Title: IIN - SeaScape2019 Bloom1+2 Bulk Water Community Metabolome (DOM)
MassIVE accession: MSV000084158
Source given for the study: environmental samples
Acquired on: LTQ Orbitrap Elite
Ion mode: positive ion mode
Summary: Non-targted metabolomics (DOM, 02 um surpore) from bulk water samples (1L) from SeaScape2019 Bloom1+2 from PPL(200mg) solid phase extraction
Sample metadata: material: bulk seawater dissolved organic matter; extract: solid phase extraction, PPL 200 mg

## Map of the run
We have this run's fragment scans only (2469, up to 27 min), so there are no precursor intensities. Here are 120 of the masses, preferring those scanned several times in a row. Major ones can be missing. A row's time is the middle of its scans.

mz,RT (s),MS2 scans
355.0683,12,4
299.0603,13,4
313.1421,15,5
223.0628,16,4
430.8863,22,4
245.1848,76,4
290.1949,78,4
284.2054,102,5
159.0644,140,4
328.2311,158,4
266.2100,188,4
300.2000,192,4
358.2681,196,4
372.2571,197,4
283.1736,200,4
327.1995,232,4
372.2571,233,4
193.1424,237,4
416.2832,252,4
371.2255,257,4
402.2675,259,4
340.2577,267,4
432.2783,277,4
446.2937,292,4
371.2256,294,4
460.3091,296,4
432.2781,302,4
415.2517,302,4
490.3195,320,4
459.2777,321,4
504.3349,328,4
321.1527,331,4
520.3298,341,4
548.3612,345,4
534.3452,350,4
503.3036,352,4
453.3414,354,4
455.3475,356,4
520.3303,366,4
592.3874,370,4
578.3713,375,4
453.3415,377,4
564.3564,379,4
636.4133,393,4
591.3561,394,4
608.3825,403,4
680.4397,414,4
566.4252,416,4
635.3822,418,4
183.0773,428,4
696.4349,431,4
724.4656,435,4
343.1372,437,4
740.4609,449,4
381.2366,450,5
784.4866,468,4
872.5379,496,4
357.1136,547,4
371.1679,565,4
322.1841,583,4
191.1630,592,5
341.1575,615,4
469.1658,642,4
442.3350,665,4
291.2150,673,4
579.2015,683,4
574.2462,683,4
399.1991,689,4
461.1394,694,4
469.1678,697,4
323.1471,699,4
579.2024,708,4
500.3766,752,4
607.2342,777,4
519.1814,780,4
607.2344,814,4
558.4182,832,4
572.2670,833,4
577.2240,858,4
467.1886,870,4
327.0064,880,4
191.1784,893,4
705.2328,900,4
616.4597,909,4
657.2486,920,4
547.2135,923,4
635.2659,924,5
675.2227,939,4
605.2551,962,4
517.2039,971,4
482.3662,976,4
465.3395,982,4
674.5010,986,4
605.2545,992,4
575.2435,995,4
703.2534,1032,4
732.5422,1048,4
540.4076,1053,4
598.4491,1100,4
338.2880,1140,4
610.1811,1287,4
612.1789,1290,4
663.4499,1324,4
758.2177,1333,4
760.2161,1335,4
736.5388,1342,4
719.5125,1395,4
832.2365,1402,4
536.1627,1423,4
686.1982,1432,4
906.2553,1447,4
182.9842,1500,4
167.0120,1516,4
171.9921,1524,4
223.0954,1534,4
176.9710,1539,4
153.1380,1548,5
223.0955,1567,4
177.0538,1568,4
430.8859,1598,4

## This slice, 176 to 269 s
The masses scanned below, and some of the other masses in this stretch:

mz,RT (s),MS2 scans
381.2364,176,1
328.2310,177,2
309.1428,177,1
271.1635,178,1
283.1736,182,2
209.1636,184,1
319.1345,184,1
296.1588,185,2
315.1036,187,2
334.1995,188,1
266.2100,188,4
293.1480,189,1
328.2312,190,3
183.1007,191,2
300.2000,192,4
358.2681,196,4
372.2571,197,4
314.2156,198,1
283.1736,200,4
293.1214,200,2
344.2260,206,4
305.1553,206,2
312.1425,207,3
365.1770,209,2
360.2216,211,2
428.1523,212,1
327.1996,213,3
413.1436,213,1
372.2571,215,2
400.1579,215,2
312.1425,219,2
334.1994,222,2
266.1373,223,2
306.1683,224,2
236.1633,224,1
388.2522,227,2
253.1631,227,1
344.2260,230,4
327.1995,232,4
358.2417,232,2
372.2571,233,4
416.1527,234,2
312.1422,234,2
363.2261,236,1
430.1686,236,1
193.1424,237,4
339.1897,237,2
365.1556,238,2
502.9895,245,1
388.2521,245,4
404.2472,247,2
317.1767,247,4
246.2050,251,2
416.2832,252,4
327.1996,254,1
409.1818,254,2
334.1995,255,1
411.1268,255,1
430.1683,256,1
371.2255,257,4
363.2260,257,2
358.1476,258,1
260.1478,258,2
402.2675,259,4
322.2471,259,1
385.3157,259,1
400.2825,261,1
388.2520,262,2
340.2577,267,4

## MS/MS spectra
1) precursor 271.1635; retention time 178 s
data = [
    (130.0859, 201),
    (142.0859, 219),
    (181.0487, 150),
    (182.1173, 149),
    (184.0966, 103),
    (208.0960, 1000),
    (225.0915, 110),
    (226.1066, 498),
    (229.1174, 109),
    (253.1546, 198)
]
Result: C13H23N2O4+; most likely C13H22N2O4 as [M+H]+. No structure assigned. Estimated probability 0.70.
Peak assignments: 130.0859 C6H12NO2+ | 142.0859 C7H12NO2+ | 182.1173 C10H16NO2+ (loss of C3H7NO2) | 184.0966 C9H14NO3+ (loss of C4H9NO) | 208.0960 C11H14NO3+ | 226.1066 C11H16NO4+ (loss of C2H7N) | 229.1174 C10H17N2O4+ (loss of C3H6) | 253.1546 C13H21N2O3+ (loss of H2O)

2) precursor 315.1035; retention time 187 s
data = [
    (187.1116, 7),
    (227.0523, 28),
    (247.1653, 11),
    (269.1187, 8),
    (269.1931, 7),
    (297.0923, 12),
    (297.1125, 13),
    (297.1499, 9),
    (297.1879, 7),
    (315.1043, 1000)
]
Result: Best ion formula, uncertain: C12H20NaO8+.

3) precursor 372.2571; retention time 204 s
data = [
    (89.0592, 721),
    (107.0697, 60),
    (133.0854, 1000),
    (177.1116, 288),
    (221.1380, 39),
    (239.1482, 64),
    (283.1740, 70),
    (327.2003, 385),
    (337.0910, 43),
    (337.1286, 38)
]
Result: C16H38NO8+; most likely C16H34O8 as [M+NH4]+. No structure assigned. Estimated probability 0.96. Likely class: Organooxygen compounds.
Peak assignments: 89.0592 C4H9O2+ | 107.0697 C4H11O3+ | 133.0854 C6H13O3+ | 177.1116 C8H17O4+ | 239.1482 C10H23O6+ | 283.1740 C12H27O7+ (loss of C4H11NO) | 327.2003 C14H31O8+ (loss of C2H7N)
Structure candidates for C16H34O8 [M+NH4]+, most likely first: CCOCCOCCOCCOCCOCCOCCOCCO (0.20) | none of these (0.80)

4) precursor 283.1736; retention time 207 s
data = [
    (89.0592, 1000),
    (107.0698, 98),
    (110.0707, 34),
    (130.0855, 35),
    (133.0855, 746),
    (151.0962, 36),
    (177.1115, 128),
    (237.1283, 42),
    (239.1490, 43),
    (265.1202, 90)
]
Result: Level 3: C12H26O7 | [M+H]+ | Hexaethylene glycol or isomer | OCCOCCOCCOCCOCCOCCO. Compound class: Organic oxygen compounds / Organooxygen compounds.
Peak assignments: 89.0592 C4H9O2+ | 133.0855 C6H13O3+ | 151.0962 C6H15O4+ | 177.1115 C8H17O4+ | 239.1490 C10H23O6+ (loss of C2H4O)

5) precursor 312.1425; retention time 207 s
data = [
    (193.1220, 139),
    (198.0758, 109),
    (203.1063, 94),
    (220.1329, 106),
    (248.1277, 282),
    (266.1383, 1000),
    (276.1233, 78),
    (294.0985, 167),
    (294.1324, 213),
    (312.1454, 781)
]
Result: Level 3: C15H21NO6 | [M+H]+ | 3-Pyrrolidineacetic acid, 2-carboxy-4-[(1Z,3E,5R)-5-carboxy-1-methyl-1,3-hexadien-1-yl]-, (2S,3S,4S)- or isomer | CC(=CC=CC(C)C(=O)O)C1CNC(C(=O)O)C1CC(=O)O. (Organic acids and derivatives > Carboxylic acids and derivatives).
Peak assignments: 193.1220 C12H17O2+ | 198.0758 C9H12NO4+ | 203.1063 C13H15O2+ | 220.1329 C13H18NO2+ (loss of C2H4O4) | 248.1277 C14H18NO3+ (loss of CH2O2 + H2O) | 266.1383 C14H20NO4+ (loss of CH2O2) | 294.1324 C15H20NO5+ (loss of H2O) | 312.1454 C15H22NO6+ precursor

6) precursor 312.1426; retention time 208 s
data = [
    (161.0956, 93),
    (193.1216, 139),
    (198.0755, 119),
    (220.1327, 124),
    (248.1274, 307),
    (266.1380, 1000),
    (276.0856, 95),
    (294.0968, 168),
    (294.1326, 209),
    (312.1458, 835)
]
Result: Formula C15H21NO6, ion [M+H]+. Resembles 3-Pyrrolidineacetic acid, 2-carboxy-4-[(1Z,3E,5R)-5-carboxy-1-methyl-1,3-hexadien-1-yl]-, (2S,3S,4S)- (CC(=CC=CC(C)C(=O)O)C1CNC(C(=O)O)C1CC(=O)O) but not peak for peak; possibly an isomer. Belongs to Carboxylic acids and derivatives.
Peak assignments: 161.0956 C11H13O+ | 193.1216 C12H17O2+ | 198.0755 C9H12NO4+ | 220.1327 C13H18NO2+ (loss of C2H4O4) | 248.1274 C14H18NO3+ (loss of CH2O2 + H2O) | 266.1380 C14H20NO4+ (loss of CH2O2) | 294.1326 C15H20NO5+ (loss of H2O) | 312.1458 C15H22NO6+ precursor

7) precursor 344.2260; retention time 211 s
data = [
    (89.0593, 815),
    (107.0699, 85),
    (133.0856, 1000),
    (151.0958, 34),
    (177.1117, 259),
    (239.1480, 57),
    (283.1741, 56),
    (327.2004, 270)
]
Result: C14H30O8, seen as [M+NH4]+; assigned to heptaethylene glycol, OCCOCCOCCOCCOCCOCCOCCO. Estimated probability 0.96. Likely class: Organooxygen compounds.
Peak assignments: 89.0593 C4H9O2+ (piece *CCOCCO) | 107.0699 C4H11O3+ (piece *OCCOCCO) | 133.0856 C6H13O3+ (piece *CCOCCOCCO) | 177.1117 C8H17O4+ (piece *CCOCCOCCOCCO) | 239.1480 C10H23O6+ (piece *OCCOCCOCCOCCOCCO) | 283.1741 C12H27O7+ (piece *OCCOCCOCCOCCOCCOCCO) | 327.2004 C14H31O8+ (loss of NH3)
Structure candidates for C14H30O8 [M+NH4]+, most likely first: heptaethylene glycol, OCCOCCOCCOCCOCCOCCOCCO (0.96) | none of these (0.04)

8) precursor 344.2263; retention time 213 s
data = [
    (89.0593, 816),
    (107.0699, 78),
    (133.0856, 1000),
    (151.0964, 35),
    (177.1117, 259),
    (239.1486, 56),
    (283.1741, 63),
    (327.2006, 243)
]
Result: C14H30O8, seen as [M+NH4]+; assigned to heptaethylene glycol, OCCOCCOCCOCCOCCOCCOCCO. Estimated probability 0.96. Likely class: Organooxygen compounds.
Peak assignments: 89.0593 C4H9O2+ (piece *CCOCCO) | 107.0699 C4H11O3+ (piece *OCCOCCO) | 133.0856 C6H13O3+ (piece *CCOCCOCCO) | 177.1117 C8H17O4+ (piece *CCOCCOCCOCCO) | 239.1486 C10H23O6+ (piece *OCCOCCOCCOCCOCCO) | 283.1741 C12H27O7+ (piece *OCCOCCOCCOCCOCCOCCO) | 327.2006 C14H31O8+ (loss of NH3)
Structure candidates for C14H30O8 [M+NH4]+, most likely first: heptaethylene glycol, OCCOCCOCCOCCOCCOCCOCCO (0.96) | none of these (0.04)

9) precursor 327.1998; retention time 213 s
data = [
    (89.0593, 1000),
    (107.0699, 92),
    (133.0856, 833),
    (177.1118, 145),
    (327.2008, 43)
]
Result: Composition C14H31O8+; not identified further. Estimated probability 1.00.
Peak assignments: 89.0593 C4H9O2+ | 107.0699 C4H11O3+ | 133.0856 C6H13O3+ | 177.1118 C8H17O4+ | 327.2008 C14H31O8+ precursor

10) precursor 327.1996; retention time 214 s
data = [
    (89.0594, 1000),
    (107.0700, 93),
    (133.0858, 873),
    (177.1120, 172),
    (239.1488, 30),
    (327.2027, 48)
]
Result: Composition C14H31O8+; not identified further. Estimated probability 1.00. Likely class: Organooxygen compounds.
Peak assignments: 89.0594 C4H9O2+ | 107.0700 C4H11O3+ | 133.0858 C6H13O3+ | 177.1120 C8H17O4+ | 327.2027 C14H31O8+ precursor

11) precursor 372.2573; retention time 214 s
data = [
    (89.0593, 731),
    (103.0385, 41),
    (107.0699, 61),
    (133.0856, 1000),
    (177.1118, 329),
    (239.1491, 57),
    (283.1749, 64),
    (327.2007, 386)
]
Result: C16H38NO8+; most likely C16H34O8 as [M+NH4]+. No structure assigned. Estimated probability 0.96. Likely class: Organooxygen compounds.
Peak assignments: 89.0593 C4H9O2+ | 103.0385 C4H7O3+ | 107.0699 C4H11O3+ | 133.0856 C6H13O3+ | 177.1118 C8H17O4+ | 239.1491 C10H23O6+ | 283.1749 C12H27O7+ (loss of C4H11NO) | 327.2007 C14H31O8+ (loss of C2H7N)
Structure candidates for C16H34O8 [M+NH4]+, most likely first: CCOCCOCCOCCOCCOCCOCCOCCO (0.20) | none of these (0.80)

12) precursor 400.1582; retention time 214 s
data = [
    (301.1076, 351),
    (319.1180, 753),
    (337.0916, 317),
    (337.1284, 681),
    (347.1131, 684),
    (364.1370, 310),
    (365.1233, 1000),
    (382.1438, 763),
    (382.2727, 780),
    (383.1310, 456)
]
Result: Composition C18H26NO9+; not identified further. Estimated probability 0.92.
Peak assignments: 319.1180 C17H19O6+ | 337.0916 C16H17O8+ | 337.1284 C17H21O7+ (loss of CH5NO2) | 364.1370 C18H22NO7+ (loss of 2 H2O) | 365.1233 C18H21O8+ (loss of H2O + NH3) | 383.1310 C18H23O9+ (loss of NH3)

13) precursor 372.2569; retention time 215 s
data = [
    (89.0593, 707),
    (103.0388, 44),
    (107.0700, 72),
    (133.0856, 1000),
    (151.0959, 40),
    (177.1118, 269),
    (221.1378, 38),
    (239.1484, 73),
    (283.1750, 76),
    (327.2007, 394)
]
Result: C16H38NO8+; most likely C16H34O8 as [M+NH4]+. No structure assigned. Estimated probability 0.96. Likely class: Organooxygen compounds.
Peak assignments: 89.0593 C4H9O2+ | 103.0388 C4H7O3+ | 107.0700 C4H11O3+ | 133.0856 C6H13O3+ | 177.1118 C8H17O4+ | 239.1484 C10H23O6+ | 283.1750 C12H27O7+ (loss of C4H11NO) | 327.2007 C14H31O8+ (loss of C2H7N)
Structure candidates for C16H34O8 [M+NH4]+, most likely first: CCOCCOCCOCCOCCOCCOCCOCCO (0.20) | none of these (0.80)

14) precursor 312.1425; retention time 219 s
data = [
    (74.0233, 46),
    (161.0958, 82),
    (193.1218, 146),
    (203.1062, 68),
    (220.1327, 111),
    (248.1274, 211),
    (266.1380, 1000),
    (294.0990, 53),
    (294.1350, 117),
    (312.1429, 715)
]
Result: Putatively 3-Pyrrolidineacetic acid, 2-carboxy-4-[(1Z,3E,5R)-5-carboxy-1-methyl-1,3-hexadien-1-yl]-, (2S,3S,4S)- (C15H21NO6, [M+H]+): CC(=CC=CC(C)C(=O)O)C1CNC(C(=O)O)C1CC(=O)O Isomers are not excluded. Compound class: Carboxylic acids and derivatives.
Peak assignments: 74.0233 C2H4NO2+ | 161.0958 C11H13O+ | 193.1218 C12H17O2+ | 203.1062 C13H15O2+ | 220.1327 C13H18NO2+ (loss of C2H4O4) | 248.1274 C14H18NO3+ (loss of CH2O2 + H2O) | 266.1380 C14H20NO4+ (loss of CH2O2) | 312.1429 C15H22NO6+ precursor

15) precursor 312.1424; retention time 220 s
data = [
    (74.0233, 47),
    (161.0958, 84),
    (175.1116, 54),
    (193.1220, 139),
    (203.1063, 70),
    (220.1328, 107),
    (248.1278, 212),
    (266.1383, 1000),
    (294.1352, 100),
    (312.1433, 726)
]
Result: Level 2: 3-Pyrrolidineacetic acid, 2-carboxy-4-[(1Z,3E,5R)-5-carboxy-1-methyl-1,3-hexadien-1-yl]-, (2S,3S,4S)- | C15H21NO6 | [M+H]+ | CC(=CC=CC(C)C(=O)O)C1CNC(C(=O)O)C1CC(=O)O. Belongs to Organic acids and derivatives > Carboxylic acids and derivatives.
Peak assignments: 74.0233 C2H4NO2+ | 161.0958 C11H13O+ | 175.1116 C12H15O+ | 193.1220 C12H17O2+ | 203.1063 C13H15O2+ | 220.1328 C13H18NO2+ (loss of C2H4O4) | 248.1278 C14H18NO3+ (loss of CH2O2 + H2O) | 266.1383 C14H20NO4+ (loss of CH2O2) | 312.1433 C15H22NO6+ precursor

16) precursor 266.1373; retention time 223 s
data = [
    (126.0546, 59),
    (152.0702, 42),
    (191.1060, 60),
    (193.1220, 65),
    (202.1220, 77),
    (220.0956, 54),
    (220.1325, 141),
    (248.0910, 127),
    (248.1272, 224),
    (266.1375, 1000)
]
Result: Composition C14H20NO4+; not identified further. Estimated probability 0.99.
Peak assignments: 126.0546 C6H8NO2+ | 152.0702 C8H10NO2+ | 191.1060 C12H15O2+ (loss of C2H5NO2) | 193.1220 C12H17O2+ (loss of C2H3NO2) | 202.1220 C13H16NO+ (loss of CH2O2 + H2O) | 220.0956 C12H14NO3+ (loss of C2H6O) | 220.1325 C13H18NO2+ (loss of CH2O2) | 248.1272 C14H18NO3+ (loss of H2O) | 266.1375 C14H20NO4+ precursor

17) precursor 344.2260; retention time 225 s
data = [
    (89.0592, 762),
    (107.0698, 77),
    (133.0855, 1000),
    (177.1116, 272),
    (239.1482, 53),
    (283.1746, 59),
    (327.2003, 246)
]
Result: C14H30O8, seen as [M+NH4]+; assigned to heptaethylene glycol, OCCOCCOCCOCCOCCOCCOCCO. Estimated probability 0.96. Likely class: Organooxygen compounds.
Peak assignments: 89.0592 C4H9O2+ (piece *CCOCCO) | 107.0698 C4H11O3+ (piece *OCCOCCO) | 133.0855 C6H13O3+ (piece *CCOCCOCCO) | 177.1116 C8H17O4+ (piece *CCOCCOCCOCCO) | 239.1482 C10H23O6+ (piece *OCCOCCOCCOCCOCCO) | 283.1746 C12H27O7+ (piece *OCCOCCOCCOCCOCCOCCO) | 327.2003 C14H31O8+ (loss of NH3)
Structure candidates for C14H30O8 [M+NH4]+, most likely first: heptaethylene glycol, OCCOCCOCCOCCOCCOCCOCCO (0.96) | none of these (0.04)

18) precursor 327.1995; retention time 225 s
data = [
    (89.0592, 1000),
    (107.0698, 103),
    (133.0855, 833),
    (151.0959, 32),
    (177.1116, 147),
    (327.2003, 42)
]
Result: Composition C14H31O8+; not identified further. Estimated probability 1.00. Likely class: Organooxygen compounds.
Peak assignments: 89.0592 C4H9O2+ | 107.0698 C4H11O3+ | 133.0855 C6H13O3+ | 177.1116 C8H17O4+ | 327.2003 C14H31O8+ precursor

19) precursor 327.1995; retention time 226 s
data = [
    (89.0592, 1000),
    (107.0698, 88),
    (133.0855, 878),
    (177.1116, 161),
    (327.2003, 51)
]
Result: Composition C14H31O8+; not identified further. Estimated probability 1.00.
Peak assignments: 89.0592 C4H9O2+ | 107.0698 C4H11O3+ | 133.0855 C6H13O3+ | 177.1116 C8H17O4+ | 327.2003 C14H31O8+ precursor

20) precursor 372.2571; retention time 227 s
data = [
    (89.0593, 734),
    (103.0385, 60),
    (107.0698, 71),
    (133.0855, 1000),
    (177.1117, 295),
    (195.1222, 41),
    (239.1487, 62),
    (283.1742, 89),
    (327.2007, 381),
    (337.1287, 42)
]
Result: C16H38NO8+; most likely C16H34O8 as [M+NH4]+. No structure assigned. Estimated probability 0.96. Likely class: Organooxygen compounds.
Peak assignments: 89.0593 C4H9O2+ | 103.0385 C4H7O3+ | 107.0698 C4H11O3+ | 133.0855 C6H13O3+ | 177.1117 C8H17O4+ | 195.1222 C8H19O5+ | 239.1487 C10H23O6+ | 283.1742 C12H27O7+ (loss of C4H11NO) | 327.2007 C14H31O8+ (loss of C2H7N)
Structure candidates for C16H34O8 [M+NH4]+, most likely first: CCOCCOCCOCCOCCOCCOCCOCCO (0.20) | none of these (0.80)

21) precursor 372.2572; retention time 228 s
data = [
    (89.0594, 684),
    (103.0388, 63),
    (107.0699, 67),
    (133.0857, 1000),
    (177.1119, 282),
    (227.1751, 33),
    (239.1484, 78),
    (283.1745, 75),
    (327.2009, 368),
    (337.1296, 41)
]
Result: C16H38NO8+; most likely C16H34O8 as [M+NH4]+. No structure assigned. Estimated probability 0.95. Likely class: Organooxygen compounds.
Peak assignments: 89.0594 C4H9O2+ | 103.0388 C4H7O3+ | 107.0699 C4H11O3+ | 133.0857 C6H13O3+ | 177.1119 C8H17O4+ | 239.1484 C10H23O6+ | 283.1745 C12H27O7+ (loss of C4H11NO) | 327.2009 C14H31O8+ (loss of C2H7N)
Structure candidates for C16H34O8 [M+NH4]+, most likely first: CCOCCOCCOCCOCCOCCOCCOCCO (0.20) | none of these (0.80)

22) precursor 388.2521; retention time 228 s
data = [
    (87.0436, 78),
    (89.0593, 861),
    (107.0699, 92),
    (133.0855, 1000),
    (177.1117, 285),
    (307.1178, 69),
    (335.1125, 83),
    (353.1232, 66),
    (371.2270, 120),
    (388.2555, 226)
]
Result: [M+NH4]+ of C16H34O9: Octaethylene glycol, OCCOCCOCCOCCOCCOCCOCCOCCO, or an isomer much like it. Estimated probability 0.91. Likely class: Organooxygen compounds.
Peak assignments: 87.0436 C4H7O2+ | 89.0593 C4H9O2+ | 107.0699 C4H11O3+ | 133.0855 C6H13O3+ | 177.1117 C8H17O4+ | 371.2270 C16H35O9+ (loss of NH3) | 388.2555 C16H38NO9+ precursor
Structure candidates for C16H34O9 [M+NH4]+, most likely first: Octaethylene glycol, OCCOCCOCCOCCOCCOCCOCCOCCO (0.45) | none of these (0.55)

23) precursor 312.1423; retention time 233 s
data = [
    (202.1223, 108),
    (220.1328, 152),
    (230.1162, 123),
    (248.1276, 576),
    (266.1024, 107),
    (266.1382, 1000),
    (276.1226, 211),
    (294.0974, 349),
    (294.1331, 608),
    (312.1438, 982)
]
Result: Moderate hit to 3-Pyrrolidineacetic acid, 2-carboxy-4-[(1Z,3E,5R)-5-carboxy-1-methyl-1,3-hexadien-1-yl]-, (2S,3S,4S)-, C(=O)(O)C1NCC(C(C)=CC=CC(C)C(=O)O)C1CC(=O)O; C15H21NO6 as [M+H]+. The formula is firmer than the structure. (Carboxylic acids and derivatives).
Peak assignments: 202.1223 C13H16NO+ | 220.1328 C13H18NO2+ (loss of C2H4O4) | 230.1162 C14H16NO2+ | 248.1276 C14H18NO3+ (loss of CH2O2 + H2O) | 266.1382 C14H20NO4+ (loss of CH2O2) | 294.1331 C15H20NO5+ (loss of H2O) | 312.1438 C15H22NO6+ precursor

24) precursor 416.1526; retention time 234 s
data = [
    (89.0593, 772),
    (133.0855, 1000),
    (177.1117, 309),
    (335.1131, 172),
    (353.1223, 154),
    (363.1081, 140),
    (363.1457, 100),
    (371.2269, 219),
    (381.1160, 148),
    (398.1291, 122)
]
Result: C18H26NO10+; most likely C18H22O10 as [M+NH4]+. No structure assigned. Estimated probability 0.94.
Peak assignments: 89.0593 C4H9O2+ | 133.0855 C6H13O3+ | 177.1117 C8H17O4+ | 353.1223 C17H21O8+ (loss of CH5NO2) | 381.1160 C18H21O9+ (loss of H2O + NH3)

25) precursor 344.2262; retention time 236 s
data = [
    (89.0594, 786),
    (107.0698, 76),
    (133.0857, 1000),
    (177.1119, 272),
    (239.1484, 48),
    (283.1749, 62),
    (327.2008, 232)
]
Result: C14H30O8, seen as [M+NH4]+; assigned to heptaethylene glycol, OCCOCCOCCOCCOCCOCCOCCO. Estimated probability 0.96. Likely class: Organooxygen compounds.
Peak assignments: 89.0594 C4H9O2+ (piece *CCOCCO) | 107.0698 C4H11O3+ (piece *OCCOCCO) | 133.0857 C6H13O3+ (piece *CCOCCOCCO) | 177.1119 C8H17O4+ (piece *CCOCCOCCOCCO) | 239.1484 C10H23O6+ (piece *OCCOCCOCCOCCOCCO) | 283.1749 C12H27O7+ (piece *OCCOCCOCCOCCOCCOCCO) | 327.2008 C14H31O8+ (loss of NH3)
Structure candidates for C14H30O8 [M+NH4]+, most likely first: heptaethylene glycol, OCCOCCOCCOCCOCCOCCOCCO (0.96) | none of these (0.04)

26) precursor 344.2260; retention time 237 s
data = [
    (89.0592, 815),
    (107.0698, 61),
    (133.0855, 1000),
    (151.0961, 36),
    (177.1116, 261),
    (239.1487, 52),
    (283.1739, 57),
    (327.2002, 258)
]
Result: C14H30O8, seen as [M+NH4]+; assigned to heptaethylene glycol, OCCOCCOCCOCCOCCOCCOCCO. Estimated probability 0.96. Likely class: Organooxygen compounds.
Peak assignments: 89.0592 C4H9O2+ (piece *CCOCCO) | 107.0698 C4H11O3+ (piece *OCCOCCO) | 133.0855 C6H13O3+ (piece *CCOCCOCCO) | 177.1116 C8H17O4+ (piece *CCOCCOCCOCCO) | 239.1487 C10H23O6+ (piece *OCCOCCOCCOCCOCCO) | 283.1739 C12H27O7+ (piece *OCCOCCOCCOCCOCCOCCO) | 327.2002 C14H31O8+ (loss of NH3)
Structure candidates for C14H30O8 [M+NH4]+, most likely first: heptaethylene glycol, OCCOCCOCCOCCOCCOCCOCCO (0.96) | none of these (0.04)

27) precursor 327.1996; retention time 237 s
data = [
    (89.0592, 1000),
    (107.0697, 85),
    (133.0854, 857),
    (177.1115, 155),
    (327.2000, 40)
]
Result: Composition C14H31O8+; not identified further. Estimated probability 1.00. Likely class: Organooxygen compounds.
Peak assignments: 89.0592 C4H9O2+ | 107.0697 C4H11O3+ | 133.0854 C6H13O3+ | 177.1115 C8H17O4+ | 327.2000 C14H31O8+ precursor

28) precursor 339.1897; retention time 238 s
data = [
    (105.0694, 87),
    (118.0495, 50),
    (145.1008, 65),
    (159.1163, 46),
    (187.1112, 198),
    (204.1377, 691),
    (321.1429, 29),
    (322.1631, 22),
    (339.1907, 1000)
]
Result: Best formula C17H26N2O5 as [M+H]+; not identified further.
Peak assignments: 105.0694 C8H9+ | 118.0495 C4H8NO3+ | 145.1008 C11H13+ | 159.1163 C12H15+ | 187.1112 C13H15O+ | 204.1377 C13H18NO+ | 339.1907 C17H27N2O5+ precursor

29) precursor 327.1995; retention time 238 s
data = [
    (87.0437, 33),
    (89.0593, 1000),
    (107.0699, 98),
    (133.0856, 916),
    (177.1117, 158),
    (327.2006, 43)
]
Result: Composition C14H31O8+; not identified further. Estimated probability 1.00. Likely class: Organooxygen compounds.
Peak assignments: 89.0593 C4H9O2+ | 107.0699 C4H11O3+ | 133.0856 C6H13O3+ | 177.1117 C8H17O4+ | 327.2006 C14H31O8+ precursor

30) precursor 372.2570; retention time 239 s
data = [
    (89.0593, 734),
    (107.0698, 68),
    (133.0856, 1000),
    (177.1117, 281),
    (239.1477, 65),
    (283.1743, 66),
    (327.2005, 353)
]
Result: C16H38NO8+; most likely C16H34O8 as [M+NH4]+. No structure assigned. Estimated probability 0.95. Likely class: Organooxygen compounds.
Peak assignments: 89.0593 C4H9O2+ | 107.0698 C4H11O3+ | 133.0856 C6H13O3+ | 177.1117 C8H17O4+ | 239.1477 C10H23O6+ | 283.1743 C12H27O7+ (loss of C4H11NO) | 327.2005 C14H31O8+ (loss of C2H7N)
Structure candidates for C16H34O8 [M+NH4]+, most likely first: CCOCCOCCOCCOCCOCCOCCOCCO (0.20) | none of these (0.80)

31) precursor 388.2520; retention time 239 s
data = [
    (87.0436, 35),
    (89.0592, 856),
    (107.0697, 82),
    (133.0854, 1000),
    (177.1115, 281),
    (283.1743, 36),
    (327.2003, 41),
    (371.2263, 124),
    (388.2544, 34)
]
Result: C16H34O9, seen as [M+NH4]+; assigned to Octaethylene glycol, OCCOCCOCCOCCOCCOCCOCCOCCO. Estimated probability 0.90. Likely class: Organooxygen compounds.
Peak assignments: 89.0592 C4H9O2+ (piece *CCOCCO) | 107.0697 C4H11O3+ (piece *OCCOCCO) | 133.0854 C6H13O3+ (piece *CCOCCOCCO) | 177.1115 C8H17O4+ (piece *CCOCCOCCOCCO) | 327.2003 C14H31O8+ (piece *OCCOCCOCCOCCOCCOCCOCCO) | 371.2263 C16H35O9+ (loss of NH3) | 388.2544 C16H38NO9+ precursor
Structure candidates for C16H34O9 [M+NH4]+, most likely first: Octaethylene glycol, OCCOCCOCCOCCOCCOCCOCCOCCO (0.90) | none of these (0.10)

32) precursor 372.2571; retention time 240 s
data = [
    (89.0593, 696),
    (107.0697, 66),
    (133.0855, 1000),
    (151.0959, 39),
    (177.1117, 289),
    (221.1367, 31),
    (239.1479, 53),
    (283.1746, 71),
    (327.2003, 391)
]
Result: C16H38NO8+; most likely C16H34O8 as [M+NH4]+. No structure assigned. Estimated probability 0.95. Likely class: Organooxygen compounds.
Peak assignments: 89.0593 C4H9O2+ | 107.0697 C4H11O3+ | 133.0855 C6H13O3+ | 177.1117 C8H17O4+ | 239.1479 C10H23O6+ | 283.1746 C12H27O7+ (loss of C4H11NO) | 327.2003 C14H31O8+ (loss of C2H7N)
Structure candidates for C16H34O8 [M+NH4]+, most likely first: CCOCCOCCOCCOCCOCCOCCOCCO (0.20) | none of these (0.80)

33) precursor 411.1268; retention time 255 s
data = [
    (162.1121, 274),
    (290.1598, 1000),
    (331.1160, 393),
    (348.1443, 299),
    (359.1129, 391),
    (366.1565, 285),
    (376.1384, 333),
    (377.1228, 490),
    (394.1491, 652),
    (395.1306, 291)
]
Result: By mass alone: 162.1121 C7H16NO3+.

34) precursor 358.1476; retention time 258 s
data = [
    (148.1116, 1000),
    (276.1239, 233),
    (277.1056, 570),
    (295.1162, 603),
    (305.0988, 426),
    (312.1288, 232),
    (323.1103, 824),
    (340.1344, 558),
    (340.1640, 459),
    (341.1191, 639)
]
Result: Best ion formula, uncertain: C16H24NO8+. Estimated probability 0.84.
Peak assignments: 277.1056 C15H17O5+ | 295.1162 C15H19O6+ (loss of CH5NO2) | 323.1103 C16H19O7+ (loss of H2O + NH3)

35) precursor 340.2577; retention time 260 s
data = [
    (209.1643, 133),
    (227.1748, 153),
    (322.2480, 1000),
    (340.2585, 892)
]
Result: Composition C18H34N3O3+; not identified further. Estimated probability 1.00. Likely class: Lactams.
Peak assignments: 209.1643 C12H21N2O+ | 227.1748 C12H23N2O2+ | 322.2480 C18H32N3O2+ (loss of H2O) | 340.2585 C18H34N3O3+ precursor

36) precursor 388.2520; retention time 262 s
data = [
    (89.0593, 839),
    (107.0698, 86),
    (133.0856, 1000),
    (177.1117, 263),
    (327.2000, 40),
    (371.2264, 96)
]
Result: C16H34O9, seen as [M+NH4]+; assigned to Octaethylene glycol, OCCOCCOCCOCCOCCOCCOCCOCCO. Estimated probability 0.90. Likely class: Organooxygen compounds.
Peak assignments: 89.0593 C4H9O2+ (piece *CCOCCO) | 107.0698 C4H11O3+ (piece *OCCOCCO) | 133.0856 C6H13O3+ (piece *CCOCCOCCO) | 177.1117 C8H17O4+ (piece *CCOCCOCCOCCO) | 371.2264 C16H35O9+ (loss of NH3)
Structure candidates for C16H34O9 [M+NH4]+, most likely first: Octaethylene glycol, OCCOCCOCCOCCOCCOCCOCCOCCO (0.90) | none of these (0.10)

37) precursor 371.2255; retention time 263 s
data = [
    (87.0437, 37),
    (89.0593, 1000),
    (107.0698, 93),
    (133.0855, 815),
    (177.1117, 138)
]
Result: C16H34O9, seen as [M+H]+; assigned to Octaethylene glycol, OCCOCCOCCOCCOCCOCCOCCOCCO. Estimated probability 0.92. Likely class: Organooxygen compounds.
Peak assignments: 89.0593 C4H9O2+ (piece *CCOCCO) | 107.0698 C4H11O3+ (piece *OCCOCCO) | 133.0855 C6H13O3+ (piece *CCOCCOCCO) | 177.1117 C8H17O4+ (piece *CCOCCOCCOCCO)
Structure candidates for C16H34O9 [M+H]+, most likely first: Octaethylene glycol, OCCOCCOCCOCCOCCOCCOCCOCCO (0.92) | none of these (0.08)

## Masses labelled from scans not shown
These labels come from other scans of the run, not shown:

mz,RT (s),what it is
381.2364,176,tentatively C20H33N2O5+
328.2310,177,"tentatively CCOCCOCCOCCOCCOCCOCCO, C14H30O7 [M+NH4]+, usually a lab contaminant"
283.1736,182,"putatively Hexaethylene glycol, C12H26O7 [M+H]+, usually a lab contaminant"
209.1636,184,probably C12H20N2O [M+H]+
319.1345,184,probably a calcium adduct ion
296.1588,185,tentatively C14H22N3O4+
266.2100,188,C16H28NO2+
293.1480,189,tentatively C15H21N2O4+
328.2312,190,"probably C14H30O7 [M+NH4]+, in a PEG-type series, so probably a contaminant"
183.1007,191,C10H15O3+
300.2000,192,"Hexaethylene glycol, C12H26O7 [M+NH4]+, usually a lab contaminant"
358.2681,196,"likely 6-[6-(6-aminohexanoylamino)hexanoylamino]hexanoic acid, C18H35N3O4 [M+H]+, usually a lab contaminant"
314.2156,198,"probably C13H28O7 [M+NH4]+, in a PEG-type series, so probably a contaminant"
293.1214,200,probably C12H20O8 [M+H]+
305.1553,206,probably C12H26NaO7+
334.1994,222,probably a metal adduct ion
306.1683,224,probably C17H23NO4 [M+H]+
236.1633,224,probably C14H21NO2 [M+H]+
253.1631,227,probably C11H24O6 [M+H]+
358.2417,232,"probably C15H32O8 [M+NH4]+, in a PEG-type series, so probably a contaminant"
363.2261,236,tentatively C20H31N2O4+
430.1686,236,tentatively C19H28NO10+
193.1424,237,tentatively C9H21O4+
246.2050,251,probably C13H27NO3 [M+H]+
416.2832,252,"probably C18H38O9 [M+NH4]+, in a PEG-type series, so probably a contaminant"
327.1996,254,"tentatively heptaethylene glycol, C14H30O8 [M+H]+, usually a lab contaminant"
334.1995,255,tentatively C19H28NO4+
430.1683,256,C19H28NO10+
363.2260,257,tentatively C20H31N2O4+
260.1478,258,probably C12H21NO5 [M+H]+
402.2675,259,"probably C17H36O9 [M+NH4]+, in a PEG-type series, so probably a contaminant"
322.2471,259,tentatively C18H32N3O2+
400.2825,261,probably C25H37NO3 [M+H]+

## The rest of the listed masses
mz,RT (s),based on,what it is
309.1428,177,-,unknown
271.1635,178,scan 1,probably C13H22N2O4 [M+H]+
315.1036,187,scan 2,tentatively C12H20NaO8+
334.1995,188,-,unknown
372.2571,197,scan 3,"probably C16H34O8 [M+NH4]+, in a PEG-type series, so probably a contaminant"
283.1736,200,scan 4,"tentatively Hexaethylene glycol or an isomer, C12H26O7 [M+H]+, usually a lab contaminant"
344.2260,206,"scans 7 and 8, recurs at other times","heptaethylene glycol, C14H30O8 [M+NH4]+, usually a lab contaminant (perhaps background, or a peak's tail)"
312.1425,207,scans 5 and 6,"tentatively 3-Pyrrolidineacetic acid, 2-carboxy-4-[(1Z,3E,5R)-5-carboxy-1-methyl-1,3-hexadien-1-yl]-, (2S,3S,4S)- or an isomer, C15H21NO6 [M+H]+"
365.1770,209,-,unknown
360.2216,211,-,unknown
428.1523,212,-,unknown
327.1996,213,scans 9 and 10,"C14H31O8+, in a PEG-type series, so probably a contaminant"
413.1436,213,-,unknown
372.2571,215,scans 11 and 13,"probably C16H34O8 [M+NH4]+, in a PEG-type series, so probably a contaminant"
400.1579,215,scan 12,C18H26NO9+
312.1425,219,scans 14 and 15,"putatively 3-Pyrrolidineacetic acid, 2-carboxy-4-[(1Z,3E,5R)-5-carboxy-1-methyl-1,3-hexadien-1-yl]-, (2S,3S,4S)-, C15H21NO6 [M+H]+"
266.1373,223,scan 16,C14H20NO4+
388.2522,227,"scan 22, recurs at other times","Octaethylene glycol or an isomer, C16H34O9 [M+NH4]+, usually a lab contaminant (perhaps background, or a peak's tail)"
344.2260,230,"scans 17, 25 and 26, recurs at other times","heptaethylene glycol, C14H30O8 [M+NH4]+, usually a lab contaminant (perhaps background, or a peak's tail)"
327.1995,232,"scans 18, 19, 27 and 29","C14H31O8+, in a PEG-type series, so probably a contaminant"
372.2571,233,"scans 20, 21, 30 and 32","probably C16H34O8 [M+NH4]+, in a PEG-type series, so probably a contaminant"
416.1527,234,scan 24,probably C18H22O10 [M+NH4]+
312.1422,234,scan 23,"tentatively 3-Pyrrolidineacetic acid, 2-carboxy-4-[(1Z,3E,5R)-5-carboxy-1-methyl-1,3-hexadien-1-yl]-, (2S,3S,4S)- or an isomer, C15H21NO6 [M+H]+"
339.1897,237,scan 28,probably C17H26N2O5 [M+H]+
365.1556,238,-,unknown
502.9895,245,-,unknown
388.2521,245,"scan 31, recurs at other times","Octaethylene glycol, C16H34O9 [M+NH4]+, usually a lab contaminant (perhaps background, or a peak's tail)"
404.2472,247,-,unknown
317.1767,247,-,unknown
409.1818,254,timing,"probably [M+K]+ of the molecule that gives 371.2255 (Octaethylene glycol), usually a lab contaminant"
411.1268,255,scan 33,unknown
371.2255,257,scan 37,"Octaethylene glycol, C16H34O9 [M+H]+, usually a lab contaminant"
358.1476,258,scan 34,tentatively C16H24NO8+
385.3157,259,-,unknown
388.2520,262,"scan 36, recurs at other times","Octaethylene glycol, C16H34O9 [M+NH4]+, usually a lab contaminant (perhaps background, or a peak's tail)"
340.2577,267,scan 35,C18H34N3O3+

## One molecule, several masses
- At 257 s, 2 masses probably come from one molecule, Octaethylene glycol (C16H34O9), usually a lab contaminant: 371.2255 [M+H]+ and 409.1818 [M+K]+.